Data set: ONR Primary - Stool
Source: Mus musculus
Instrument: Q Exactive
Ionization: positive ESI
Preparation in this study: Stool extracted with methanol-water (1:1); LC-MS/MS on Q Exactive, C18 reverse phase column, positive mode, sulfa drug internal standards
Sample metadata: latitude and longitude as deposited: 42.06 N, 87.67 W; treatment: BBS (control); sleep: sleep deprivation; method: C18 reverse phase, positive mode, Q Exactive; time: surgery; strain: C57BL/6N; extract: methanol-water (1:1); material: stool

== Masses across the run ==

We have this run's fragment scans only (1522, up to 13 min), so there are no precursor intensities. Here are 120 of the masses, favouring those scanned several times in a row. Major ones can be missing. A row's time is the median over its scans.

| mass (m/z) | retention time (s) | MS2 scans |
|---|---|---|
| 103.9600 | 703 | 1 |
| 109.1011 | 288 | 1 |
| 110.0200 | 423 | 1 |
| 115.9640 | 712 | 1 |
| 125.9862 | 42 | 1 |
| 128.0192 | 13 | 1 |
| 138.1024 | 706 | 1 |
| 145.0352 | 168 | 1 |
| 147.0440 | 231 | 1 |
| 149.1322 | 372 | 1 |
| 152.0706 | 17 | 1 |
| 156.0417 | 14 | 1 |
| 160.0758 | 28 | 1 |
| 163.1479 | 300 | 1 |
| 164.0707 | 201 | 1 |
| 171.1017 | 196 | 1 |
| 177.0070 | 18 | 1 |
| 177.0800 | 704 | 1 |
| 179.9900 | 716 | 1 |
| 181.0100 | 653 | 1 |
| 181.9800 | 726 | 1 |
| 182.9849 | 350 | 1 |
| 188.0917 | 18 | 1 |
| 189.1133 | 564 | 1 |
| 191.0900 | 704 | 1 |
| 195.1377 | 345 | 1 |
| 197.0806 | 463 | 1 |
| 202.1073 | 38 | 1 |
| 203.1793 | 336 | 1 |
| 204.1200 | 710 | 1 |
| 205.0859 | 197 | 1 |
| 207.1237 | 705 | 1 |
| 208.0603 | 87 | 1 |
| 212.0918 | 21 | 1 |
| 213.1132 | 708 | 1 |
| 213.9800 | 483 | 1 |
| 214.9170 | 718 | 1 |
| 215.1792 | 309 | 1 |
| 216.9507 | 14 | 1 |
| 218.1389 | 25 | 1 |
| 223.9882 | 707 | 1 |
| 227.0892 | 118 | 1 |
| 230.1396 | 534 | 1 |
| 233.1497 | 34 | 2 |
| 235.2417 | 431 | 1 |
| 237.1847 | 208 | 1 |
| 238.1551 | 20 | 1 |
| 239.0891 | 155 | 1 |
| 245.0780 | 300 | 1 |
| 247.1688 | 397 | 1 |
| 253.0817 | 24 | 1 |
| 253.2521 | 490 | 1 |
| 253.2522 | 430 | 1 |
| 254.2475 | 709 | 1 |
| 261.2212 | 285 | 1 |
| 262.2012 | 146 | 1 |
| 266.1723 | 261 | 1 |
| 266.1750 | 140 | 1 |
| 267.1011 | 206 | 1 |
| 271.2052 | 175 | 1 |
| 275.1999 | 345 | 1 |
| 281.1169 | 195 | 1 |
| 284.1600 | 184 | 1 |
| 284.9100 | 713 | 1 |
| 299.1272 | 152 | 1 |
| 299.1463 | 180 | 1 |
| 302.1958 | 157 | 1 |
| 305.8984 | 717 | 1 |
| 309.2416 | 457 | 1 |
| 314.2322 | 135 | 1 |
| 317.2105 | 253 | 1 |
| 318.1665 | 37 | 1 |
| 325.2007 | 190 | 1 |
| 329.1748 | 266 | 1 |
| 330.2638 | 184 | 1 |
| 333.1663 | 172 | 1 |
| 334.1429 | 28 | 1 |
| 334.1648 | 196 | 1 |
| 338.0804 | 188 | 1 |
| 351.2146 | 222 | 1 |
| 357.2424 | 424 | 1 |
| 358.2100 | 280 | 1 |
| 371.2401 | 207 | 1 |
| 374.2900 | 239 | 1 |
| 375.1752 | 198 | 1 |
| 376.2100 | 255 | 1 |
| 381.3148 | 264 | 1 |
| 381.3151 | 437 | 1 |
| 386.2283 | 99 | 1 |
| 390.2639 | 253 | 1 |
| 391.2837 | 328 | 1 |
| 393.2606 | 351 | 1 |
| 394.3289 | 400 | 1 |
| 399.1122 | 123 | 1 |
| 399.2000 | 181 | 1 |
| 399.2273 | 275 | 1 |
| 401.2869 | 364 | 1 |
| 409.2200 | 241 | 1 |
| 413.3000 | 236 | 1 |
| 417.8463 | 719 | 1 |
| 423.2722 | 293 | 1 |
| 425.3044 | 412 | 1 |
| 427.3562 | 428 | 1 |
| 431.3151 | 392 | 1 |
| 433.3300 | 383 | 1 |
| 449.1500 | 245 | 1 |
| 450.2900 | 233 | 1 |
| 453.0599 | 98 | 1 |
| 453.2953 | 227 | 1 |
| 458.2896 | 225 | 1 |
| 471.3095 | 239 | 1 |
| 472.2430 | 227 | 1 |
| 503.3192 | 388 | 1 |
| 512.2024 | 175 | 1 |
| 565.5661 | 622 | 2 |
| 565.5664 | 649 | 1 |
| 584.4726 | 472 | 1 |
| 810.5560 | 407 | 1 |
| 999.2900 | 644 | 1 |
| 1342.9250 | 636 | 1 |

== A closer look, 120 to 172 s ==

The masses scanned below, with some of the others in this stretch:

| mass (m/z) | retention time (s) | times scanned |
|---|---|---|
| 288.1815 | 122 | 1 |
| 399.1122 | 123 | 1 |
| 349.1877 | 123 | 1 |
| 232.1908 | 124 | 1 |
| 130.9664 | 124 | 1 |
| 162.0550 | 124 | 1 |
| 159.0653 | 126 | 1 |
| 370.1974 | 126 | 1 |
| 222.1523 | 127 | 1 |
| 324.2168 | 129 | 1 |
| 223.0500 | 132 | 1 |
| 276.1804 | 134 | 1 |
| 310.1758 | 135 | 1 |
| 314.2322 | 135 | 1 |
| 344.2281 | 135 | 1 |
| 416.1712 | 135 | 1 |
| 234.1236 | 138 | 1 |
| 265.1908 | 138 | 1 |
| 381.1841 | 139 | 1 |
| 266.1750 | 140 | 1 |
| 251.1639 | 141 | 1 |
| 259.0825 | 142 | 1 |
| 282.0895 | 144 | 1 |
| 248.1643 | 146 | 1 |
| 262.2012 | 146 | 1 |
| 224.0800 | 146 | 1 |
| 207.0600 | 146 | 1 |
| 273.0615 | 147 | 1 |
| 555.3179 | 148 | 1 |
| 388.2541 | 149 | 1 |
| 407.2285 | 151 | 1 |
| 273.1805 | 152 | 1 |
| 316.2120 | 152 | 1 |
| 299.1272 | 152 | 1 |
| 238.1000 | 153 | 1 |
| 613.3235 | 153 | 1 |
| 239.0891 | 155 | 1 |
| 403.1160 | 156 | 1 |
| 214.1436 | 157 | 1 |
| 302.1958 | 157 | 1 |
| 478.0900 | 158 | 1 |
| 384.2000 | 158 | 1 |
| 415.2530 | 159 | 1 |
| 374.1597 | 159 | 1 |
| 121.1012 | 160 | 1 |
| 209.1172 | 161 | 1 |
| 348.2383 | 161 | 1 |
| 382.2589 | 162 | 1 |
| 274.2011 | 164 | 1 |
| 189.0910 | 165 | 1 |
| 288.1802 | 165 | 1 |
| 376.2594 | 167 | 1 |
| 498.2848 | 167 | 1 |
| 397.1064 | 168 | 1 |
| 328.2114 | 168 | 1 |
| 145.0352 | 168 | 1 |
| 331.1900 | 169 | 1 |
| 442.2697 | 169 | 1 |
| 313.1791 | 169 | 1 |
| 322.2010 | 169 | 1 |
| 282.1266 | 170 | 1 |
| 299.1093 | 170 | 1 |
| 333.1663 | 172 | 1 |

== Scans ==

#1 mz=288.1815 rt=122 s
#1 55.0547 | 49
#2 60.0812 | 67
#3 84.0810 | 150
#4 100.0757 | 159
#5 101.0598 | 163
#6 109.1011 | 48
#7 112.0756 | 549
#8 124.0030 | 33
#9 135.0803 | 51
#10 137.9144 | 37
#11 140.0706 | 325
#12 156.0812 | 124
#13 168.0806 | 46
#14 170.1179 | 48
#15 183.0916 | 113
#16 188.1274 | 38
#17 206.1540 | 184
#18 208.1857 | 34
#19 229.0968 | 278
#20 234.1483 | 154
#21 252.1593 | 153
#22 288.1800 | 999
Tentative composition C14H26NO5+. A better scan would help confirm this. Confidence 0.75.
Annotated peaks: 55.0547: C4H7+; 60.0812: C3H10N+; 84.0810: C5H10N+; 100.0757: C5H10NO+; 101.0598: C5H9O2+; 109.1011: C8H13+; 112.0756: C6H10NO+; 135.0803: C9H11O+; 140.0706: C7H10NO2+; 156.0812: C11H10N+; 170.1179: C9H16NO2+; 188.1274: C9H18NO3+; 206.1540: C13H20NO+; 234.1483: C14H20NO2+ (3 H2O lost); 252.1593: C14H22NO3+ (2 H2O lost); 288.1800: C14H26NO5+ (precursor)

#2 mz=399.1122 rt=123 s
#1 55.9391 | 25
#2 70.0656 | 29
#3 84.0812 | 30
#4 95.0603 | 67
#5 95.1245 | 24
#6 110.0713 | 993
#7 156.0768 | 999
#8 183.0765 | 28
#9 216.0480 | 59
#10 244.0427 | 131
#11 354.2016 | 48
By mass alone: 156.0768 C6H10N3O2+, 110.0713 C5H8N3+, 95.0603 C5H7N2+. Tentative formulas, best first: C19H19N4O4S+ 0.34.

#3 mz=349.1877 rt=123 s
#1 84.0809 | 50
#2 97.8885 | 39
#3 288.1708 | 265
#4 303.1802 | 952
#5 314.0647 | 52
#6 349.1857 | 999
By mass alone: 84.0809 C5H10N+. Tentative formulas, best first: C20H24F3N2+ 0.15.

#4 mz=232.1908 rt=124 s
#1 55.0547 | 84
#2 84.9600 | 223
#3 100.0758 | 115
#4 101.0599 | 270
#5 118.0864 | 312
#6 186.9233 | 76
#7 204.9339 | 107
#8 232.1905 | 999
Tentative composition C12H26NO3+. Confidence 0.58.
Annotated peaks: 55.0547: C4H7+; 100.0758: C5H10NO+; 101.0599: C5H9O2+; 118.0864: C5H12NO2+; 232.1905: C12H26NO3+ (precursor)

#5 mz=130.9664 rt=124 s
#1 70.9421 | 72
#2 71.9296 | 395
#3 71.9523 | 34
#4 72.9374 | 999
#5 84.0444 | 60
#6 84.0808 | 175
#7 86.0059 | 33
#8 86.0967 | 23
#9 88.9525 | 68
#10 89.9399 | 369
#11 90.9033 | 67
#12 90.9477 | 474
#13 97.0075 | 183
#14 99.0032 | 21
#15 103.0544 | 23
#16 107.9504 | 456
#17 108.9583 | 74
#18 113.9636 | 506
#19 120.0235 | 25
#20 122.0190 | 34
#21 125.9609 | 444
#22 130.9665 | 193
Reads as inorganic or metal-containing ion. Confidence 0.80.

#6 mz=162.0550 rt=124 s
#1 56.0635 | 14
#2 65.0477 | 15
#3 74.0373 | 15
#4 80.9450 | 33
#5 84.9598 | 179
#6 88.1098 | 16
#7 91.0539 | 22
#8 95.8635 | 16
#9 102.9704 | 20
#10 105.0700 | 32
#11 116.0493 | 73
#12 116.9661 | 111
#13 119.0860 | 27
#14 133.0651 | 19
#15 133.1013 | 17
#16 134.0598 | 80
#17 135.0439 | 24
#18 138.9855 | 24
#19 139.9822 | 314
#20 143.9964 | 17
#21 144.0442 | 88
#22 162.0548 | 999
Composition C9H8NO2+; not identified further. A better scan would help confirm this.

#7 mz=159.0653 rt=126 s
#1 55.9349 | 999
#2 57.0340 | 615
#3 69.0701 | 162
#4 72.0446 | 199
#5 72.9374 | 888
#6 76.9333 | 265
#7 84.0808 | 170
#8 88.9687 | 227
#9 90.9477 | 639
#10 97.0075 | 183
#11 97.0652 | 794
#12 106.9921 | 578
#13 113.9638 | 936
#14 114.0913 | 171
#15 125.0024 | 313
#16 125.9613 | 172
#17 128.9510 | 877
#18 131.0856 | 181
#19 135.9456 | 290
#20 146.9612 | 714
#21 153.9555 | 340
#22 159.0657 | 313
By mass alone: 97.0652 C6H9O+, 69.0701 C5H9+, 57.0340 C3H5O+.

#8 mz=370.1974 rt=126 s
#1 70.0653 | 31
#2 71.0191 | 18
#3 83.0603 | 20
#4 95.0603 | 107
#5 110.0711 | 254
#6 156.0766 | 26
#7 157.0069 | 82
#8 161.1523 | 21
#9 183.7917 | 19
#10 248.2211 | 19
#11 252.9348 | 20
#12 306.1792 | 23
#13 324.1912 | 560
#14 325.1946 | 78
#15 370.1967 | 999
Likely formula C17H27N3O6 ([M+H]+, ion C17H28N3O6+). Confidence 0.87. Class: Carboxylic acids and derivatives.
Annotated peaks: 70.0653: C4H8N+; 95.0603: C5H7N2+; 110.0711: C5H8N3+; 156.0766: C6H10N3O2+; 324.1912: C16H26N3O4+ (CH2O2 lost); 370.1967: C17H28N3O6+ (precursor)
Chance of each structure for C17H27N3O6 [M+H]+: O=C(O)CCCCCCCCC(O)C(=O)NC(Cc1cnc[nH]1)C(=O)O (in silico), p=9%; O=C(O)CCCCCCCC(O)CC(=O)NC(Cc1cnc[nH]1)C(=O)O (in silico), p=5%; not listed, p=86%

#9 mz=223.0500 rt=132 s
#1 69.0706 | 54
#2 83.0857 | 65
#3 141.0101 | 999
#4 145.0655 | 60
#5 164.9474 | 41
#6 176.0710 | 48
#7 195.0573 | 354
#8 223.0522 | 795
Likely formula C12H11ClO2 ([M+H]+, ion C12H12ClO2+). Confidence 0.73.
Annotated peaks: 69.0706: C5H9+; 141.0101: C7H6ClO+ (C5H6O lost); 145.0655: C10H9O+ (C2H3ClO lost); 195.0573: C11H12ClO+ (CO lost); 223.0522: C12H12ClO2+ (precursor)
Chance of each structure for C12H11ClO2 [M+H]+: 6-chloro-2,2-dimethylchromene-3-carbaldehyde, CC1(C)Oc2ccc(Cl)cc2C=C1C=O, p=21%; (2-chlorophenyl)-(5-methylfuran-2-yl)methanol, Cc1ccc(C(O)c2ccccc2Cl)o1, p=6%; not listed, p=73%

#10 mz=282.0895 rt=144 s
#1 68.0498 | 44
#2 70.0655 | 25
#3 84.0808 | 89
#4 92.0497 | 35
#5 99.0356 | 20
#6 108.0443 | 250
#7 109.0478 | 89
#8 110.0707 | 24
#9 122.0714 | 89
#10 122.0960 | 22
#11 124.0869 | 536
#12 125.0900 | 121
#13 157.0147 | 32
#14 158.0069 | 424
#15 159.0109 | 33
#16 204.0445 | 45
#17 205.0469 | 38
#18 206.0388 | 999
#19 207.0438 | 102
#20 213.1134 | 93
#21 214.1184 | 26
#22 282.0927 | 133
By mass alone: 124.0869 C6H10N3+, 108.0443 C6H6NO+, 84.0808 C5H10N+.

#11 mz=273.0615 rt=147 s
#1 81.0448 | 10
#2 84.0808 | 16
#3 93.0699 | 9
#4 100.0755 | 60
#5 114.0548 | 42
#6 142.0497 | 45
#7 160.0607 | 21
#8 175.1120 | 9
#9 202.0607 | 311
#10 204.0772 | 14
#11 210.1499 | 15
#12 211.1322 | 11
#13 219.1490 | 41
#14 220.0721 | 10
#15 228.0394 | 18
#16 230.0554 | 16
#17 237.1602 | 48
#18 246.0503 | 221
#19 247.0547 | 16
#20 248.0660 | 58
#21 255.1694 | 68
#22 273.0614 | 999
Tentative composition C12H9N4O4+. Confidence 0.71. Class: Pteridines and derivatives.
Annotated peaks: 202.0607: C10H8N3O2+ (C2HNO2 lost); 228.0394: C11H6N3O3+ (CH3NO lost); 230.0554: C11H8N3O3+ (HNCO lost); 246.0503: C11H8N3O4+ (HCN lost); 273.0614: C12H9N4O4+ (precursor)
Chance of each structure for C12H8N4O4 [M+H]+: 5-methyl-[1,3]benzodioxolo[5,6-g]pteridine-7,9-dione, Cn1c2nc(=O)[nH]c(=O)c-2nc2cc3c(cc21)OCO3, p=15%; 8-methyl-2,4-dioxo-1H-benzo[g]pteridine-7-carboxylic acid, Cc1cc2nc3[nH]c(=O)[nH]c(=O)c3nc2cc1C(=O)O, p=6%; 7-methyl-2,4-dioxo-1H-benzo[g]pteridine-8-carboxylic acid, Cc1cc2nc3c(=O)[nH]c(=O)[nH]c3nc2cc1C(=O)O, p=6%; 10-methyl-2,4-dioxobenzo[g]pteridine-7-carboxylic acid, Cn1c2nc(=O)[nH]c(=O)c-2nc2cc(C(=O)O)ccc21, p=3%; not listed, p=70%

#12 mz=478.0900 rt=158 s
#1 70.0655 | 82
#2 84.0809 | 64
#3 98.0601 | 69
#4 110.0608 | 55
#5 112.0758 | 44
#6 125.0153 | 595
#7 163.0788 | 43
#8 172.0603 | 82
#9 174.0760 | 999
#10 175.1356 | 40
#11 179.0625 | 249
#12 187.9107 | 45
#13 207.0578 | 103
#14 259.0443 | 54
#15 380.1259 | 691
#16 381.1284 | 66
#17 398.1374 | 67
By mass alone: 98.0601 C5H8NO+, 84.0809 C5H10N+, 70.0655 C4H8N+.

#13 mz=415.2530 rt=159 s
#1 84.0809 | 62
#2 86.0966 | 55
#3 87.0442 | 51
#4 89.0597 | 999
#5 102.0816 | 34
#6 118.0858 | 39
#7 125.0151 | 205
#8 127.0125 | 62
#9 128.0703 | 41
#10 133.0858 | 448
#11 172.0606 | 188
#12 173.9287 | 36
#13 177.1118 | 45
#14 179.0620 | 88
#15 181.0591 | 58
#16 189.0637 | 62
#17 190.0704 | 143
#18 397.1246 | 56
[M+H]+ of C18H38O10, probably Nonaethylene glycol, OCCOCCOCCOCCOCCOCCOCCOCCOCCO. Confidence 0.86. Class: Organooxygen compounds. A better scan would help confirm this.
Annotated peaks: 87.0442: C4H7O2+; 89.0597: C4H9O2+; 133.0858: C6H13O3+; 177.1118: C8H17O4+
Chance of each structure for C18H38O10 [M+H]+: Nonaethylene glycol, OCCOCCOCCOCCOCCOCCOCCOCCOCCO, p=86%; not listed, p=14%

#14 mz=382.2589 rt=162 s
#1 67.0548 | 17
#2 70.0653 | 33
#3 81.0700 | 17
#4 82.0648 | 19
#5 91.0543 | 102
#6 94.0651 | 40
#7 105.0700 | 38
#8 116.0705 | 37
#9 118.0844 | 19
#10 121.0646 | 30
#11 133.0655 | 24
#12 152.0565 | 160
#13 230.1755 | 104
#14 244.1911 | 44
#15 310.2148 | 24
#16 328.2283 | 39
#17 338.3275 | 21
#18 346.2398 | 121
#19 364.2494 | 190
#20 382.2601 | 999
Likely formula C21H35NO5 ([M+H]+, ion C21H36NO5+). Confidence 0.82.
Annotated peaks: 67.0548: C5H7+; 70.0653: C4H8N+; 81.0700: C6H9+; 82.0648: C5H8N+; 91.0543: C7H7+; 94.0651: C6H8N+; 105.0700: C8H9+; 116.0705: C5H10NO2+; 121.0646: C8H9O+; 133.0655: C9H9O+; 230.1755: C12H24NO3+; 244.1911: C13H26NO3+; 310.2148: C18H30O4+•; 328.2283: C21H30NO2+ (3 H2O lost); 364.2494: C21H34NO4+ (H2O lost); 382.2601: C21H36NO5+ (precursor)

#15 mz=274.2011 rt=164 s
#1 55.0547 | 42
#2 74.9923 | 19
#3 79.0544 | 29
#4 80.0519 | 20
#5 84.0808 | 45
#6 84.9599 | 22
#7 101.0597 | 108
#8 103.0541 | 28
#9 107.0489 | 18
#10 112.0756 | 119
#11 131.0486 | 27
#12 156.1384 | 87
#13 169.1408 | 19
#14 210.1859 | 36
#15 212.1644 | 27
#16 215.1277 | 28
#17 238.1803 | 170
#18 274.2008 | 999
Composition C14H28NO4+; not identified further. Confidence 1.00. Class: Fatty Acyls.
Annotated peaks: 55.0547: C4H7+; 79.0544: C6H7+; 84.0808: C5H10N+; 101.0597: C5H9O2+; 103.0541: C8H7+; 107.0489: C7H7O+; 112.0756: C6H10NO+; 131.0486: C9H7O+; 156.1384: C9H18NO+; 210.1859: C13H24NO+ (CH2O2 + H2O lost); 212.1644: C12H22NO2+ (C2H6O2 lost); 215.1277: C11H19O4+ (C3H9N lost); 238.1803: C14H24NO2+ (2 H2O lost); 274.2008: C14H28NO4+ (precursor)

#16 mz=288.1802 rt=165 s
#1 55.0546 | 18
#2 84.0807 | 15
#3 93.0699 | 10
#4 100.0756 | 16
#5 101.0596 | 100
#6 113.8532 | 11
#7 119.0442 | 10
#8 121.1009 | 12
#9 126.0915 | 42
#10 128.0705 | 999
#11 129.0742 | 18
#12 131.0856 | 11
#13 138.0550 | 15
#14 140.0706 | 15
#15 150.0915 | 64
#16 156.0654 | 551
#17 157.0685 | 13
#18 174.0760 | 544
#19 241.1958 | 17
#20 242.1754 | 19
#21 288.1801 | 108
Likely formula C14H25NO5 ([M+H]+, ion C14H26NO5+). Confidence 0.90. Class: Carboxylic acids and derivatives.
Annotated peaks: 101.0596: C5H9O2+; 126.0915: C7H12NO+; 128.0705: C6H10NO2+; 150.0915: C9H12NO+; 156.0654: C7H10NO3+; 174.0760: C7H12NO4+; 288.1801: C14H26NO5+ (precursor)

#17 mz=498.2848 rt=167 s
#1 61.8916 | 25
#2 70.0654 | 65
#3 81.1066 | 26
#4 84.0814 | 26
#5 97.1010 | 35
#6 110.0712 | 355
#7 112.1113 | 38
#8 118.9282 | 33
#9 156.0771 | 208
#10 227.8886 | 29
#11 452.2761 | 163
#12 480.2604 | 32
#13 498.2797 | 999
By mass alone: 112.1113 C7H14N+, 110.0712 C5H8N3+, 97.1010 C7H13+, 84.0814 C5H10N+, 70.0654 C4H8N+.

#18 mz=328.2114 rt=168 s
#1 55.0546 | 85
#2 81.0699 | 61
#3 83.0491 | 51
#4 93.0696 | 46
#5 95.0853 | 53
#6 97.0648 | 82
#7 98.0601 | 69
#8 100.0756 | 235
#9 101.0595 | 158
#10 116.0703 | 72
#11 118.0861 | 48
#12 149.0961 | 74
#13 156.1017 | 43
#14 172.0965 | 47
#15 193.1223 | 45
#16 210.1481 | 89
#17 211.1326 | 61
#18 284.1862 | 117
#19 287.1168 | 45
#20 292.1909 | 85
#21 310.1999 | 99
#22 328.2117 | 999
Composition C17H30NO5+; not identified further. Confidence 0.92.
Annotated peaks: 55.0546: C4H7+; 81.0699: C6H9+; 83.0491: C5H7O+; 93.0696: C7H9+; 95.0853: C7H11+; 97.0648: C6H9O+; 98.0601: C5H8NO+; 100.0756: C5H10NO+; 101.0595: C5H9O2+; 116.0703: C5H10NO2+; 118.0861: C5H12NO2+; 149.0961: C10H13O+; 156.1017: C8H14NO2+; 172.0965: C8H14NO3+; 193.1223: C12H17O2+; 210.1481: C12H20NO2+; 211.1326: C12H19O3+; 284.1862: C15H26NO4+ (C2H4O lost); 292.1909: C17H26NO3+ (2 H2O lost); 310.1999: C17H28NO4+ (H2O lost); 328.2117: C17H30NO5+ (precursor)

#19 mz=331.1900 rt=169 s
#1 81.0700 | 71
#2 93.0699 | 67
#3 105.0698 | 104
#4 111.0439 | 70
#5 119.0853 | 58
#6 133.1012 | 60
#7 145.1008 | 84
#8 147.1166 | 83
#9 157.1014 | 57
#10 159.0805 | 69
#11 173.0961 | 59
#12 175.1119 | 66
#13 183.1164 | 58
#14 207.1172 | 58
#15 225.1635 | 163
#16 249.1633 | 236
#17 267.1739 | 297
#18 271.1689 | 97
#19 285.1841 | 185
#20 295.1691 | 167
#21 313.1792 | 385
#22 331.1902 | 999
Composition C20H27O4+; not identified further. Confidence 0.98.
Annotated peaks: 81.0700: C6H9+; 93.0699: C7H9+; 105.0698: C8H9+; 111.0439: C6H7O2+; 119.0853: C9H11+; 133.1012: C10H13+; 145.1008: C11H13+; 147.1166: C11H15+; 157.1014: C12H13+; 159.0805: C11H11O+; 173.0961: C12H13O+; 175.1119: C12H15O+; 183.1164: C14H15+; 225.1635: C17H21+; 249.1633: C19H21+; 267.1739: C19H23O+ (CH2O2 + H2O lost); 271.1689: C18H23O2+ (C2H4O2 lost); 285.1841: C19H25O2+ (CH2O2 lost); 295.1691: C20H23O2+ (2 H2O lost); 313.1792: C20H25O3+ (H2O lost); 331.1902: C20H27O4+ (precursor)

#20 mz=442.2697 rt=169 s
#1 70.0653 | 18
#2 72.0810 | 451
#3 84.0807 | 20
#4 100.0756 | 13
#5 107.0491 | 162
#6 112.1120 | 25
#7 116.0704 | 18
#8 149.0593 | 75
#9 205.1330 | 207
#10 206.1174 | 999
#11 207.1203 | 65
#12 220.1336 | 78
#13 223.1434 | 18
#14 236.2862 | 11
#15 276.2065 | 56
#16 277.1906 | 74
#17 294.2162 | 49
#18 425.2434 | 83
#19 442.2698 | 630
Likely formula C25H35N3O4 ([M+H]+, ion C25H36N3O4+). Confidence 0.97. Class: Phenols.
Annotated peaks: 72.0810: C4H10N+; 107.0491: C7H7O+; 149.0593: C9H9O2+; 205.1330: C12H17N2O+; 206.1174: C12H16NO2+; 220.1336: C13H18NO2+; 276.2065: C16H26N3O+; 277.1906: C16H25N2O2+; 294.2162: C16H28N3O2+; 425.2434: C25H33N2O4+ (NH3 lost); 442.2698: C25H36N3O4+ (precursor)
Chance of each structure for C25H35N3O4 [M+H]+: NCCCCN(CCCNC(=O)CCc1ccc(O)cc1)C(=O)CCc1ccc(O)cc1 (in silico), p=17%; O=C(CCc1ccc(O)cc1)NCCCCNCCCNC(=O)CCc1ccc(O)cc1 (in silico), p=3%; not listed, p=80%

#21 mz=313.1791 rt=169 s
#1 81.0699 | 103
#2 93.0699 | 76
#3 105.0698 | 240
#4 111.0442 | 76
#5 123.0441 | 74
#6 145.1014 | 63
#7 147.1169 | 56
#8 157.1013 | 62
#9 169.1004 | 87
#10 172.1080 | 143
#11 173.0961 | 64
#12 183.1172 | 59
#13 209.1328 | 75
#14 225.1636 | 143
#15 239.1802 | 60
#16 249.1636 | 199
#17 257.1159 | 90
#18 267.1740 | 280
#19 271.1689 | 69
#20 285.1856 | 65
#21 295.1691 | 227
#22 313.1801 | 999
Composition C20H25O3+; not identified further. Confidence 1.00.
Annotated peaks: 81.0699: C6H9+; 93.0699: C7H9+; 105.0698: C8H9+; 111.0442: C6H7O2+; 123.0441: C7H7O2+; 145.1014: C11H13+; 147.1169: C11H15+; 157.1013: C12H13+; 169.1004: C13H13+; 173.0961: C12H13O+; 183.1172: C14H15+; 209.1328: C16H17+; 225.1636: C17H21+ (C3H4O3 lost); 239.1802: C18H23+ (C2H2O3 lost); 249.1636: C19H21+ (CH2O2 + H2O lost); 257.1159: C16H17O3+ (C4H8 lost); 267.1740: C19H23O+ (CH2O2 lost); 271.1689: C18H23O2+ (C2H2O lost); 285.1856: C19H25O2+ (CO lost); 295.1691: C20H23O2+ (H2O lost); 313.1801: C20H25O3+ (precursor)

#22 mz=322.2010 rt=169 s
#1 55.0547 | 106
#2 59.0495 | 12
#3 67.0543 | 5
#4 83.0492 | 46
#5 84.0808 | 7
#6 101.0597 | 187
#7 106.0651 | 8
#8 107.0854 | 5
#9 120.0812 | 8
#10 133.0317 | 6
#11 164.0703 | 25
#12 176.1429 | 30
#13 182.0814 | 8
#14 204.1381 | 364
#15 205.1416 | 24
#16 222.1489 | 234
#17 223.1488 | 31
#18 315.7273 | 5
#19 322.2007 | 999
Composition C18H28NO4+; not identified further. Confidence 1.00.
Annotated peaks: 55.0547: C4H7+; 83.0492: C5H7O+; 101.0597: C5H9O2+; 164.0703: C9H10NO2+; 176.1429: C12H18N+; 204.1381: C13H18NO+; 222.1489: C13H20NO2+; 223.1488: C17H19+; 322.2007: C18H28NO4+ (precursor)

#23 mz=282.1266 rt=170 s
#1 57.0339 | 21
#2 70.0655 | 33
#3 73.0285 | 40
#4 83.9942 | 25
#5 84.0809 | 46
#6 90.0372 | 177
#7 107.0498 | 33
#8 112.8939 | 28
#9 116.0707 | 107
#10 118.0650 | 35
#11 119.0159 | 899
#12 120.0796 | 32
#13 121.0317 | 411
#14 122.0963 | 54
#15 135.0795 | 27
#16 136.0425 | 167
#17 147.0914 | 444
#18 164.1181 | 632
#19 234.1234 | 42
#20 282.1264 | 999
Tentative formulas, best first: C13H20N3O2S+ 0.77. Top candidate: [M+H]+ of C13H19N3O2S. If C13H20N3O2S+: fragment formulas: 234.1234 C12H16N3O2+, 164.1181 C9H14N3+, 147.0914 C9H11N2+, 136.0425 C4H10NO2S+, 122.0963 C8H12N+, 121.0317 C4H9O2S+, 119.0159 C4H7O2S+, 116.0707 C5H10NO2+, 90.0372 C3H8NS+, 84.0809 C5H10N+, 73.0285 C3H5O2+.

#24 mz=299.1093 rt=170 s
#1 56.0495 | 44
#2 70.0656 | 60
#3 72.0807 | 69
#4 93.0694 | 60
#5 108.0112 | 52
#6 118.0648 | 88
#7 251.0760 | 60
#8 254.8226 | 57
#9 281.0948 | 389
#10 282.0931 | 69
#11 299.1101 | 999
By mass alone: 118.0648 C8H8N+, 93.0694 C7H9+, 72.0807 C4H10N+, 70.0656 C4H8N+, 56.0495 C3H6N+.

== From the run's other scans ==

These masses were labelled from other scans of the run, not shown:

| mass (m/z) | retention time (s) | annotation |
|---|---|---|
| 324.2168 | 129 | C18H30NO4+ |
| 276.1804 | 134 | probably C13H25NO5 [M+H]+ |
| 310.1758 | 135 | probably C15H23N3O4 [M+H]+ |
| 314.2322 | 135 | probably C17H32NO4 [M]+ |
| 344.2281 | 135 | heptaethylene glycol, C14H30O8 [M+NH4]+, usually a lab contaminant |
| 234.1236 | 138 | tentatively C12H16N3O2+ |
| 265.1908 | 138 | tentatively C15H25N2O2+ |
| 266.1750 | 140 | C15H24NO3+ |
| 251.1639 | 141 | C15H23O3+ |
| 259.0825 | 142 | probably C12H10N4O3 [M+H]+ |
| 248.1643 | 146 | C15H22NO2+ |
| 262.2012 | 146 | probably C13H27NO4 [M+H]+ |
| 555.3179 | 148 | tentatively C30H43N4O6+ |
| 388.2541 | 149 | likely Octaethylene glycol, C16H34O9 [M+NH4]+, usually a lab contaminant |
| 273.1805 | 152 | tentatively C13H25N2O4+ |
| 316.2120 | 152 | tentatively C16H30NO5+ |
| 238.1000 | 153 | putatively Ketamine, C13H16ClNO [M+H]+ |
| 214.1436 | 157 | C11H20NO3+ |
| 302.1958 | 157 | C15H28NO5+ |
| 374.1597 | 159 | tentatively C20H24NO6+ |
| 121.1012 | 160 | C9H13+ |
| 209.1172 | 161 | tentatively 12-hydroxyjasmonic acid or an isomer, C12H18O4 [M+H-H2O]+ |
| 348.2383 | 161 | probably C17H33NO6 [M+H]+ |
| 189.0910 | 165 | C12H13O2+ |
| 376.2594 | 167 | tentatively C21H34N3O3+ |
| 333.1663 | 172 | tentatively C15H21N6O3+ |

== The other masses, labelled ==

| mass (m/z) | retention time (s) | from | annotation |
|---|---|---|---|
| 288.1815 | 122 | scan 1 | tentatively C14H26NO5+ |
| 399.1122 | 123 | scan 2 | unknown |
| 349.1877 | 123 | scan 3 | unknown |
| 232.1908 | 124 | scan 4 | tentatively C12H26NO3+ |
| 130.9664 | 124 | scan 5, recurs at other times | probably an inorganic or metal-containing ion (perhaps background, or a peak's tail) |
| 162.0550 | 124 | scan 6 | probably C9H8NO2+ |
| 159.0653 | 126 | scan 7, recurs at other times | unknown (perhaps background, or a peak's tail) |
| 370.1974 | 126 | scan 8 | probably C17H27N3O6 [M+H]+ |
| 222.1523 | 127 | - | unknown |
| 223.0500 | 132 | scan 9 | probably C12H11ClO2 [M+H]+ |
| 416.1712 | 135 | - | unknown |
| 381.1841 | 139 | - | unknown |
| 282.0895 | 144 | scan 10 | unknown |
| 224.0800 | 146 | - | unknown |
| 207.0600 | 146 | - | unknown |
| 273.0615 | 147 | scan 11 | tentatively C12H9N4O4+ |
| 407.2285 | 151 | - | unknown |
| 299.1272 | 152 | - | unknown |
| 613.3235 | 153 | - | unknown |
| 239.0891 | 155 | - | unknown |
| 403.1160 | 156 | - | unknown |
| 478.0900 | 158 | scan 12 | unknown |
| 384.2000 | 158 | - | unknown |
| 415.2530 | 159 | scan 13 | likely Nonaethylene glycol, C18H38O10 [M+H]+, usually a lab contaminant |
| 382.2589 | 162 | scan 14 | probably C21H35NO5 [M+H]+ |
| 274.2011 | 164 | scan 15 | C14H28NO4+ |
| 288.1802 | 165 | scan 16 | probably C14H25NO5 [M+H]+ |
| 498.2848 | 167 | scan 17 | unknown |
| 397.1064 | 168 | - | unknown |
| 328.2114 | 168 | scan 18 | C17H30NO5+ |
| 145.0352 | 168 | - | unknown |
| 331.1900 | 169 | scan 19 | C20H27O4+ |
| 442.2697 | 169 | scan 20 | probably C25H35N3O4 [M+H]+ |
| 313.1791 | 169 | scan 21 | C20H25O3+ |
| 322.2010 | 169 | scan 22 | C18H28NO4+ |
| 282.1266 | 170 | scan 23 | unknown |
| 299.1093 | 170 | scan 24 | unknown |